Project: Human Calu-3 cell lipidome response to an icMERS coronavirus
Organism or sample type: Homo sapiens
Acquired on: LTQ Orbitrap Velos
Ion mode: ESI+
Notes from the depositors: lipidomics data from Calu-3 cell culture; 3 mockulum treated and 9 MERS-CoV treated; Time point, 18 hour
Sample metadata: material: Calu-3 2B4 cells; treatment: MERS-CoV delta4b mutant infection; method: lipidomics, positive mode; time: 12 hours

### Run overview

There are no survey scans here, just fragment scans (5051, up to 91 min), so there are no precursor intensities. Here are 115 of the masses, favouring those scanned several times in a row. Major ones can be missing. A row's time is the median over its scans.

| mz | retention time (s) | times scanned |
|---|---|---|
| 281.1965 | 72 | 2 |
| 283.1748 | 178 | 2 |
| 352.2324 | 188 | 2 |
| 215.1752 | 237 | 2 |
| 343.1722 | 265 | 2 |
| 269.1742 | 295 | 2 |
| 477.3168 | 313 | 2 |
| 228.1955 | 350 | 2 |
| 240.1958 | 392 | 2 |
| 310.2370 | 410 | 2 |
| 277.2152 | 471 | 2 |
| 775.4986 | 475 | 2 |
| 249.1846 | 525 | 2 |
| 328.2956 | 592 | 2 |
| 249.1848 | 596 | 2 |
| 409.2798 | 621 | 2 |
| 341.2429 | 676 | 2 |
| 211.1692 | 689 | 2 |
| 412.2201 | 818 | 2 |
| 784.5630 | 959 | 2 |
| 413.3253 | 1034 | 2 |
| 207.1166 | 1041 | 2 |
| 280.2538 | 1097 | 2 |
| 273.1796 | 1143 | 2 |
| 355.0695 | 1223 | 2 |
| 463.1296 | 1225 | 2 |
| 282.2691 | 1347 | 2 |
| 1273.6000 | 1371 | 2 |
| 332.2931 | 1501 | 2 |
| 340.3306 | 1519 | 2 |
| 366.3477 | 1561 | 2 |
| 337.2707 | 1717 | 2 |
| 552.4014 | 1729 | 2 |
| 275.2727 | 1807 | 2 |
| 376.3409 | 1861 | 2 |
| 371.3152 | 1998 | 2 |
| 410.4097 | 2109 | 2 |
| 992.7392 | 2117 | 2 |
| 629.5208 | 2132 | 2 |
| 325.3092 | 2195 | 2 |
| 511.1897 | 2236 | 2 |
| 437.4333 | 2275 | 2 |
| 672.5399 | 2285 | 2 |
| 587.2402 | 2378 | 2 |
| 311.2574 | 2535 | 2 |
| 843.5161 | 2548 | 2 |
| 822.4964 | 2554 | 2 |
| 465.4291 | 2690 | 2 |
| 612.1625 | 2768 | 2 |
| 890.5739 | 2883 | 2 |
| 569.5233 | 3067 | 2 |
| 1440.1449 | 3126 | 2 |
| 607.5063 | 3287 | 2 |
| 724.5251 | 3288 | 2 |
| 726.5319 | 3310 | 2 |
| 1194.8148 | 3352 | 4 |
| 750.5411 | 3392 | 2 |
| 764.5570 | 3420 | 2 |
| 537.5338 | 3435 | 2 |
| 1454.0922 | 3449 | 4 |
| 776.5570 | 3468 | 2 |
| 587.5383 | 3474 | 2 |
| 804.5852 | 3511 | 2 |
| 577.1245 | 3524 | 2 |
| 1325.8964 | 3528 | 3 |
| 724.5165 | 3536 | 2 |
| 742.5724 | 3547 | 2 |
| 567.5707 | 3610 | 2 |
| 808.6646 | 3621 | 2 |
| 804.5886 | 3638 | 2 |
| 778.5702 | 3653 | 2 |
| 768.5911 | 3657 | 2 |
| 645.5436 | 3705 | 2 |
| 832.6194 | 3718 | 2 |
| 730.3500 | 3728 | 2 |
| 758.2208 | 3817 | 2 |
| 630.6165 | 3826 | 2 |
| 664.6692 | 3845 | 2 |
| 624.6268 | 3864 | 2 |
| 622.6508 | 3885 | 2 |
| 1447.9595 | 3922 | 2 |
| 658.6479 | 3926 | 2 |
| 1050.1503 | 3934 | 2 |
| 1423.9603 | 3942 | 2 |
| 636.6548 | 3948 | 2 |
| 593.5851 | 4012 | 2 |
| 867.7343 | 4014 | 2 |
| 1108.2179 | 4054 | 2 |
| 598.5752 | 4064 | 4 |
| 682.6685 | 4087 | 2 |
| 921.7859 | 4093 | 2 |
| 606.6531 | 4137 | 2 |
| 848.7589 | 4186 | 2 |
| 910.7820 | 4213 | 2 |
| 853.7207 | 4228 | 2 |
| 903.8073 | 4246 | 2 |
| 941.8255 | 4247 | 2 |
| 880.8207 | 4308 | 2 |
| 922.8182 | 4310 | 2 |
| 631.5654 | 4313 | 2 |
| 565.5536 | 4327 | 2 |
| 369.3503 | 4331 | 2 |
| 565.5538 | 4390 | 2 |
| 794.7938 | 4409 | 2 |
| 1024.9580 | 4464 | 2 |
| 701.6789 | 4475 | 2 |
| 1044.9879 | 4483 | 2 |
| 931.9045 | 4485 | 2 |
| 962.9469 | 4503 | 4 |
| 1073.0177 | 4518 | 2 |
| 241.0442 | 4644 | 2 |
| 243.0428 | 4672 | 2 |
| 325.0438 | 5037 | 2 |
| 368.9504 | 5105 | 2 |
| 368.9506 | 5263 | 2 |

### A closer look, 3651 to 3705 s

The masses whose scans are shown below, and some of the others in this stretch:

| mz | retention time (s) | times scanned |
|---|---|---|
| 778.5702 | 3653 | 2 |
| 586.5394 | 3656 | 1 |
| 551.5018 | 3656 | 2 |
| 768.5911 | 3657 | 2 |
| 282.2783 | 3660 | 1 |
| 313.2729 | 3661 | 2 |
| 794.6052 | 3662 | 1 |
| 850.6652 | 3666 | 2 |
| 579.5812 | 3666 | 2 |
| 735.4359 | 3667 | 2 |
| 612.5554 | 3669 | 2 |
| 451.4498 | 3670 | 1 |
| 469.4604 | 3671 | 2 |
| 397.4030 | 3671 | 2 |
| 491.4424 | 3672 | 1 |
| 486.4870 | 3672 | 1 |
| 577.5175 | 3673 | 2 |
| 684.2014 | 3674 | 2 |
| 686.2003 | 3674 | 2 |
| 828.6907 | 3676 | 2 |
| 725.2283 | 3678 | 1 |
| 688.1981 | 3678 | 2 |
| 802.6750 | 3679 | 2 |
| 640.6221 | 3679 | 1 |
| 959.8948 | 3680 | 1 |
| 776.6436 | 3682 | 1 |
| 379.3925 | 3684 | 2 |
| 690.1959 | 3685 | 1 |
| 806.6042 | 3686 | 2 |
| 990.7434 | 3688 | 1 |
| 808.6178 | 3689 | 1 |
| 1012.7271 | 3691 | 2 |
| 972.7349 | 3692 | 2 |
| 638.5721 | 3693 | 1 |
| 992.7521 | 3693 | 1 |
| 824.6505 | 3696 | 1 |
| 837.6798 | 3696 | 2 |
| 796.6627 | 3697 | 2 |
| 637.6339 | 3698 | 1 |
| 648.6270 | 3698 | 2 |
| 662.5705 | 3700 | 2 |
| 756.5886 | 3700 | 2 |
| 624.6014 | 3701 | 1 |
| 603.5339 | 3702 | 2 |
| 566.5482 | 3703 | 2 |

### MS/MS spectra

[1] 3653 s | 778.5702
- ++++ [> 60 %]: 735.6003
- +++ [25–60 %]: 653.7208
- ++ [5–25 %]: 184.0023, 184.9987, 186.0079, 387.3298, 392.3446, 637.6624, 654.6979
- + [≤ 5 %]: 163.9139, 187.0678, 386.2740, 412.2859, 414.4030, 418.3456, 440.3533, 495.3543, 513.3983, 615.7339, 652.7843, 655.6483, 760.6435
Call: Best ion formula, uncertain: C43H82NNaO7P+. This scan alone may not settle the call.

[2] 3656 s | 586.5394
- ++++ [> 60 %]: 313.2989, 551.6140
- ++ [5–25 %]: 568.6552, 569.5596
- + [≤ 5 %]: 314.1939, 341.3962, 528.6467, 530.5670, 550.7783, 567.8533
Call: Best ion formula, uncertain: C35H72NO5+.

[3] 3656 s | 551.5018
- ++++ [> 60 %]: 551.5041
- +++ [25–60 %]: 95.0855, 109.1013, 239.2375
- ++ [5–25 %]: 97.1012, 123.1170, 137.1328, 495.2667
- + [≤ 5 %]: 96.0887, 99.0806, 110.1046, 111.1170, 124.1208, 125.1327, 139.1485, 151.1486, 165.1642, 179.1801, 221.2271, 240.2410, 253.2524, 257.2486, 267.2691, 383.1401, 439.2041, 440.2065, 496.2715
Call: Ion formula C35H67O4+; adduct and structure open. Confidence 1.00.
Peaks: 95.0855: C7H11+; 97.1012: C7H13+; 109.1013: C8H13+; 111.1170: C8H15+; 123.1170: C9H15+; 125.1327: C9H17+; 137.1328: C10H17+; 151.1486: C11H19+; 165.1642: C12H21+; 221.2271: C16H29+; 239.2375: C16H31O+; 551.5041: C35H67O4+ precursor

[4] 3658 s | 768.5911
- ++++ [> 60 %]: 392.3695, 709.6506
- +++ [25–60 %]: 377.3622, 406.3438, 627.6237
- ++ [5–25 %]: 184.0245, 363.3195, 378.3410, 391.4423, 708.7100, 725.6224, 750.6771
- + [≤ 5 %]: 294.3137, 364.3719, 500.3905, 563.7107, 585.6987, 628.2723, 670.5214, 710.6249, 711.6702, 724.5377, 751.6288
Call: Ion formula C44H83NO7P+; adduct and structure open. This scan alone may not settle the call. Much of the strong signal is not assigned to this ion.

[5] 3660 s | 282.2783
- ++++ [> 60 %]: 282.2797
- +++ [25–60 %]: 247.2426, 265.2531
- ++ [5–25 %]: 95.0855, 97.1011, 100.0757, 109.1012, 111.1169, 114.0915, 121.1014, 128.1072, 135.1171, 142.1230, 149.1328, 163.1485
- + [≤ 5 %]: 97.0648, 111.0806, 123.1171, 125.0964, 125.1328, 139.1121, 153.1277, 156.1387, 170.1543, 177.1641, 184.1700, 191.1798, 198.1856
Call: A weak lead: FA 18:1 amide, C18H35NO, [M+H]+. Confidence 0.61.
Peaks: 95.0855: C7H11+; 97.0648: C6H9O+; 97.1011: C7H13+; 100.0757: C5H10NO+; 109.1012: C8H13+; 111.0806: C7H11O+; 111.1169: C8H15+; 114.0915: C6H12NO+; 121.1014: C9H13+; 123.1171: C9H15+; 125.0964: C8H13O+; 125.1328: C9H17+; 128.1072: C7H14NO+; 135.1171: C10H15+; 139.1121: C9H15O+; 142.1230: C8H16NO+; 149.1328: C11H17+; 153.1277: C10H17O+; 156.1387: C9H18NO+; 170.1543: C10H20NO+; 184.1700: C11H22NO+; 198.1856: C12H24NO+; 247.2426: C18H31+; 265.2531: C18H33O+; 282.2797: C18H36NO+ precursor

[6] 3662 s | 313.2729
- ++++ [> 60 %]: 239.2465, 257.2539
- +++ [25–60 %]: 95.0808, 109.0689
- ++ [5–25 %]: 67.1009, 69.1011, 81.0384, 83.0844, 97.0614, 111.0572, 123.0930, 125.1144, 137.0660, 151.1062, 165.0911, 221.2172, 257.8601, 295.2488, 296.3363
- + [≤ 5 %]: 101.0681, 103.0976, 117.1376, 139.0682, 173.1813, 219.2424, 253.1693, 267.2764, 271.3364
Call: Best ion formula, uncertain: C19H37O3+. Much of the strong signal is not assigned to this ion.

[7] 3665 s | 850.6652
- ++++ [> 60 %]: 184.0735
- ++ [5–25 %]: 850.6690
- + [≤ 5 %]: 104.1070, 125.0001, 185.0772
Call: C50H93NO7P+; most likely C50H92NO7P as [M+H]+. No structure assigned. Confidence 0.79.
Peaks: 184.0735: C5H15NO4P+; 850.6690: C50H93NO7P+ precursor

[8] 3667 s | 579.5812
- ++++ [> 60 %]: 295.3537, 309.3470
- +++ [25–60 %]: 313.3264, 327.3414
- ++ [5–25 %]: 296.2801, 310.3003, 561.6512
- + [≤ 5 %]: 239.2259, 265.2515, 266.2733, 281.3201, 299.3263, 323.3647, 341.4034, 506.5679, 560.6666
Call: Ion formula C37H75N2O2+; adduct and structure open. This scan alone may not settle the call. Much of the strong signal is not assigned to this ion.

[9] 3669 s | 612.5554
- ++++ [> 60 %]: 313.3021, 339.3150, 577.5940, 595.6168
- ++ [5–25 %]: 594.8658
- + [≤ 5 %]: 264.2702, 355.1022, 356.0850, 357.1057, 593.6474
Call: Best ion formula, uncertain: C37H74NO5+. This scan alone may not settle the call. Much of the strong signal is not assigned to this ion.

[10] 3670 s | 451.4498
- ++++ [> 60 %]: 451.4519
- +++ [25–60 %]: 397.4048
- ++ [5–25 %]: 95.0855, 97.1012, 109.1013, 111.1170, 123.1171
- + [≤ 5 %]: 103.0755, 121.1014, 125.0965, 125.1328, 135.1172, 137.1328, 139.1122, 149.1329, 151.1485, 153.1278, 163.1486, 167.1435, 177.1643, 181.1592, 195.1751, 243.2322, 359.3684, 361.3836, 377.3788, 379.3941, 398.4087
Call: Best ion formula, uncertain: C30H59O2+. Another ion of the same compound would help confirm this. Confidence 0.52.
Peaks: 95.0855: C7H11+; 97.1012: C7H13+; 103.0755: C5H11O2+; 109.1013: C8H13+; 111.1170: C8H15+; 123.1171: C9H15+; 125.0965: C8H13O+; 125.1328: C9H17+; 135.1172: C10H15+; 137.1328: C10H17+; 139.1122: C9H15O+; 149.1329: C11H17+; 153.1278: C10H17O+; 163.1486: C12H19+; 167.1435: C11H19O+; 377.3788: C26H49O+; 379.3941: C26H51O+; 397.4048: C26H53O2+; 451.4519: C30H59O2+ precursor

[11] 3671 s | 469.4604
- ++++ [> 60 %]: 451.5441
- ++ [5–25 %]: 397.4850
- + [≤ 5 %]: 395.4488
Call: Best ion formula, uncertain: C30H61O3+. This scan alone may not settle the call. Much of the strong signal is not assigned to this ion.

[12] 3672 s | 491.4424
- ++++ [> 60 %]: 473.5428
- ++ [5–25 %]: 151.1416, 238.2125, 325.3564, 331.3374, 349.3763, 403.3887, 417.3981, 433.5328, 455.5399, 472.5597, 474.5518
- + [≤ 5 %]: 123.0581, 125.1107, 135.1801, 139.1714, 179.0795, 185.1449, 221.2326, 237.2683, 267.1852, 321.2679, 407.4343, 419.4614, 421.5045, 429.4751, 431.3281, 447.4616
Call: Best ion formula, uncertain: C30H60NaO3+. Another ion of the same compound would help confirm this.

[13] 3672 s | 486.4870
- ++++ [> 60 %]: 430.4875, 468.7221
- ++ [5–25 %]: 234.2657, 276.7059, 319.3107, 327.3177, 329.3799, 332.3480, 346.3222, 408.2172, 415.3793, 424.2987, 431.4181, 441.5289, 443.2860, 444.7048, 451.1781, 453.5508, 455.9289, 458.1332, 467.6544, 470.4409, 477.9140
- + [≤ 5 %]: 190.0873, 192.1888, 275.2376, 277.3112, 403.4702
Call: Best ion formula, uncertain: C30H64NO3+. This scan alone may not settle the call.

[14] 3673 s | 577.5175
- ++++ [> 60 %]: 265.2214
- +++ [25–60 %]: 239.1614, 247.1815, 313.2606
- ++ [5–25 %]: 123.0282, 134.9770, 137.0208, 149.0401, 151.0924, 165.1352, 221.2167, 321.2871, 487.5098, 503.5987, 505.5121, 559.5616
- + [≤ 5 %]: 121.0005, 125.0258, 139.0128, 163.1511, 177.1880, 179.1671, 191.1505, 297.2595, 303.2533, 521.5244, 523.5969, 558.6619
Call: Best ion formula, uncertain: C37H69O4+. This scan alone may not settle the call. Much of the strong signal is not assigned to this ion.

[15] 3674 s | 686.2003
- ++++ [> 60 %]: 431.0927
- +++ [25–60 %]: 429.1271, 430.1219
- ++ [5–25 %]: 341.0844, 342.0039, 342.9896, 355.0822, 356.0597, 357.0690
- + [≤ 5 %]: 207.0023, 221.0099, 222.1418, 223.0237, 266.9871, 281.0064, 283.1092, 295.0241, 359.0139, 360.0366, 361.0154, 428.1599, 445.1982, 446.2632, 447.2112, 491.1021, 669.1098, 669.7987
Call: Likely siloxane background ion. This scan alone may not settle the call. Confidence 0.93.

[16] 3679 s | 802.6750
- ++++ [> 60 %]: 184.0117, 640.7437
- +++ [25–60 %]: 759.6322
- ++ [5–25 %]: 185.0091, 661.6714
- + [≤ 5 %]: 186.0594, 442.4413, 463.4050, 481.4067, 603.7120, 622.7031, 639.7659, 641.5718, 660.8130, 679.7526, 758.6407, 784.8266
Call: Ion formula C46H92NO9+; adduct and structure open. This scan alone may not settle the call. Much of the strong signal is not assigned to this ion.

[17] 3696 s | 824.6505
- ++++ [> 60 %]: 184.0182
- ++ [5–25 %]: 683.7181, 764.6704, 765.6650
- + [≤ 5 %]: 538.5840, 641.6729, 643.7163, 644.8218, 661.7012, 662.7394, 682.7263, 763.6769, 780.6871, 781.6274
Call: Best ion formula, uncertain: C48H91NO7P+. This scan alone may not settle the call. Much of the strong signal is not assigned to this ion.

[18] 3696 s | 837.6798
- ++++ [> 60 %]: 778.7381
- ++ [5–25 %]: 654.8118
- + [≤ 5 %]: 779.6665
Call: Ion formula C47H95N2NaO6P+; adduct and structure open. This scan alone may not settle the call. Much of the strong signal is not assigned to this ion.

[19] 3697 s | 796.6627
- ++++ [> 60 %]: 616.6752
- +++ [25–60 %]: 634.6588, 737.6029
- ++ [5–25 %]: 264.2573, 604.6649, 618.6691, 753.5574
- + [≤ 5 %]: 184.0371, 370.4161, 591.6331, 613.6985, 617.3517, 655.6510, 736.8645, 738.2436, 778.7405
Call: C47H90NO8+; most likely C47H89NO8 as [M+H]+. No structure assigned. This scan alone may not settle the call. Confidence 0.92.
Peaks: 616.6752: C43H86N+

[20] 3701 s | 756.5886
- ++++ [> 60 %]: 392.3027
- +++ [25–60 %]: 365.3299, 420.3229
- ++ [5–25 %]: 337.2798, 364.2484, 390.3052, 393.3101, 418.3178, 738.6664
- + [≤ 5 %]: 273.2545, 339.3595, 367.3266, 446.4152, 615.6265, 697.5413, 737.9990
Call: Best ion formula, uncertain: C43H83NO7P+.

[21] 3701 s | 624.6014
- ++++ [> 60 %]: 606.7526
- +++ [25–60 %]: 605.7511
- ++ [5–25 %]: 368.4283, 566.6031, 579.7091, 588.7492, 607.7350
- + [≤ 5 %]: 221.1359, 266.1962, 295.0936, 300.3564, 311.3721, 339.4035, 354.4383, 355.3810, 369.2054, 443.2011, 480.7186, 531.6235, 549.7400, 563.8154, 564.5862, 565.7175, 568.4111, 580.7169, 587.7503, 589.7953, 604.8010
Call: Likely inorganic or metal-containing ion. Confidence 0.65.

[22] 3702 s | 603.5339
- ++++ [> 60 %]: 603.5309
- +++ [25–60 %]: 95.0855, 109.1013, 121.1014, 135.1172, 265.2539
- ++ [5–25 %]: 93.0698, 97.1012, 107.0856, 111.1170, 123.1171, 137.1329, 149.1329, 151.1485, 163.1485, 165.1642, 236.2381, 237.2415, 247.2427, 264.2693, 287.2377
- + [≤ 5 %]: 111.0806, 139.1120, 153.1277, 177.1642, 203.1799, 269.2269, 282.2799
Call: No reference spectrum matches. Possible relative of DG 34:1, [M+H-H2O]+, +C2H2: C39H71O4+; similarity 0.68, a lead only. Formula candidates: C39H71O4+, score 0.77. The first would be C39H70O4 as [M+H]+. Under C39H71O4+: assigned ions: 287.2377 C20H31O+, 269.2269 C20H29+, 265.2539 C18H33O+, 247.2427 C18H31+, 203.1799 C15H23+, 177.1642 C13H21+, 165.1642 C12H21+, 163.1485 C12H19+, 153.1277 C10H17O+, 151.1485 C11H19+, 149.1329 C11H17+, 139.1120 C9H15O+, 137.1329 C10H17+, 135.1172 C10H15+, 123.1171 C9H15+, 121.1014 C9H13+, 111.1170 C8H15+, 111.0806 C7H11O+, 109.1013 C8H13+, 107.0856 C8H11+, 97.1012 C7H13+, 95.0855 C7H11+, 93.0698 C7H9+.

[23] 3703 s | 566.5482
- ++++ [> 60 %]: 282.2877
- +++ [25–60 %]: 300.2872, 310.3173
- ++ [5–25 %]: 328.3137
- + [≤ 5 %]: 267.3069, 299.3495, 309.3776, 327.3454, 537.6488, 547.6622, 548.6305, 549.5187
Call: Best ion formula, uncertain: C36H72NO3+. This scan alone may not settle the call. Much of the strong signal is not assigned to this ion.

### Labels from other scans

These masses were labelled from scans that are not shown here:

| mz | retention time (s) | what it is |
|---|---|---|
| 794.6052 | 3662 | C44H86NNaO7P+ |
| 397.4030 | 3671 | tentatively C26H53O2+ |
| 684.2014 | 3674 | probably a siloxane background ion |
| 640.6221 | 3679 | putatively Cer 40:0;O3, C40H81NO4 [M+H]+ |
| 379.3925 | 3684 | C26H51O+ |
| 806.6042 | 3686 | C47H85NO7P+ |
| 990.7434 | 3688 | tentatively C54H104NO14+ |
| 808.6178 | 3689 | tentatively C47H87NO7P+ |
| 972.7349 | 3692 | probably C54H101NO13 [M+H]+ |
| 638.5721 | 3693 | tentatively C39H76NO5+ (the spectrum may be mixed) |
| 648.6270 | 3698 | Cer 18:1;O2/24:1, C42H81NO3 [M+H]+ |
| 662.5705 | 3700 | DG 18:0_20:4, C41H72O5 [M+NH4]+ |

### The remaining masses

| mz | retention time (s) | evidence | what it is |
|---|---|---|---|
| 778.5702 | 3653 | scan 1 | tentatively C43H82NNaO7P+ |
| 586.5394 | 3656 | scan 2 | tentatively C35H72NO5+ |
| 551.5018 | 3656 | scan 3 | C35H67O4+ |
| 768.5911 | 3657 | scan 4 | probably C44H83NO7P+ (the spectrum may be mixed) |
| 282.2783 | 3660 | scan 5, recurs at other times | tentatively FA 18:1 amide, C18H35NO [M+H]+, usually a lab contaminant (perhaps background, or a peak's tail) |
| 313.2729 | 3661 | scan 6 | tentatively C19H37O3+ (the spectrum may be mixed) |
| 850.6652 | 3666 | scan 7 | probably C50H92NO7P [M+H]+ |
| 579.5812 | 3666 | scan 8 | probably C37H75N2O2+ (the spectrum may be mixed) |
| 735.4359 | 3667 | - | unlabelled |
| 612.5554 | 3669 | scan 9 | tentatively C37H74NO5+ (the spectrum may be mixed) |
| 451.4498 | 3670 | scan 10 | tentatively C30H59O2+ |
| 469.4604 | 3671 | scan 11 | tentatively C30H61O3+ (the spectrum may be mixed) |
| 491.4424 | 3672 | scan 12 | tentatively C30H60NaO3+ |
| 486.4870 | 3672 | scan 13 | tentatively C30H64NO3+ |
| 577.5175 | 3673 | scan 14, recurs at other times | tentatively C37H69O4+ (the spectrum may be mixed) (perhaps background, or a peak's tail) |
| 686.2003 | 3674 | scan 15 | probably a siloxane background ion |
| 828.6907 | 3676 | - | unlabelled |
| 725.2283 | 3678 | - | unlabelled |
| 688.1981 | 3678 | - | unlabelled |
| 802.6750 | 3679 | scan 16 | probably C46H92NO9+ (the spectrum may be mixed) |
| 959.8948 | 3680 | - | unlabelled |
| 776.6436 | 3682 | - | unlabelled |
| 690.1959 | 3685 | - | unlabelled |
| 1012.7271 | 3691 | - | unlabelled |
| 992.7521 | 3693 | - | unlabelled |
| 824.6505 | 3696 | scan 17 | tentatively C48H91NO7P+ (the spectrum may be mixed) |
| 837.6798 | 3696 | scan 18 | probably C47H95N2NaO6P+ (the spectrum may be mixed) |
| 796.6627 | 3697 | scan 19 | probably C47H89NO8 [M+H]+ |
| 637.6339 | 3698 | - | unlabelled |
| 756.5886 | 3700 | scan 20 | tentatively C43H83NO7P+ |
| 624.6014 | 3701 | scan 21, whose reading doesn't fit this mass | unlabelled |
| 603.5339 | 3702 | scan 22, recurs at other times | unlabelled (perhaps background, or a peak's tail) |
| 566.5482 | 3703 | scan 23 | tentatively C36H72NO3+ (the spectrum may be mixed) |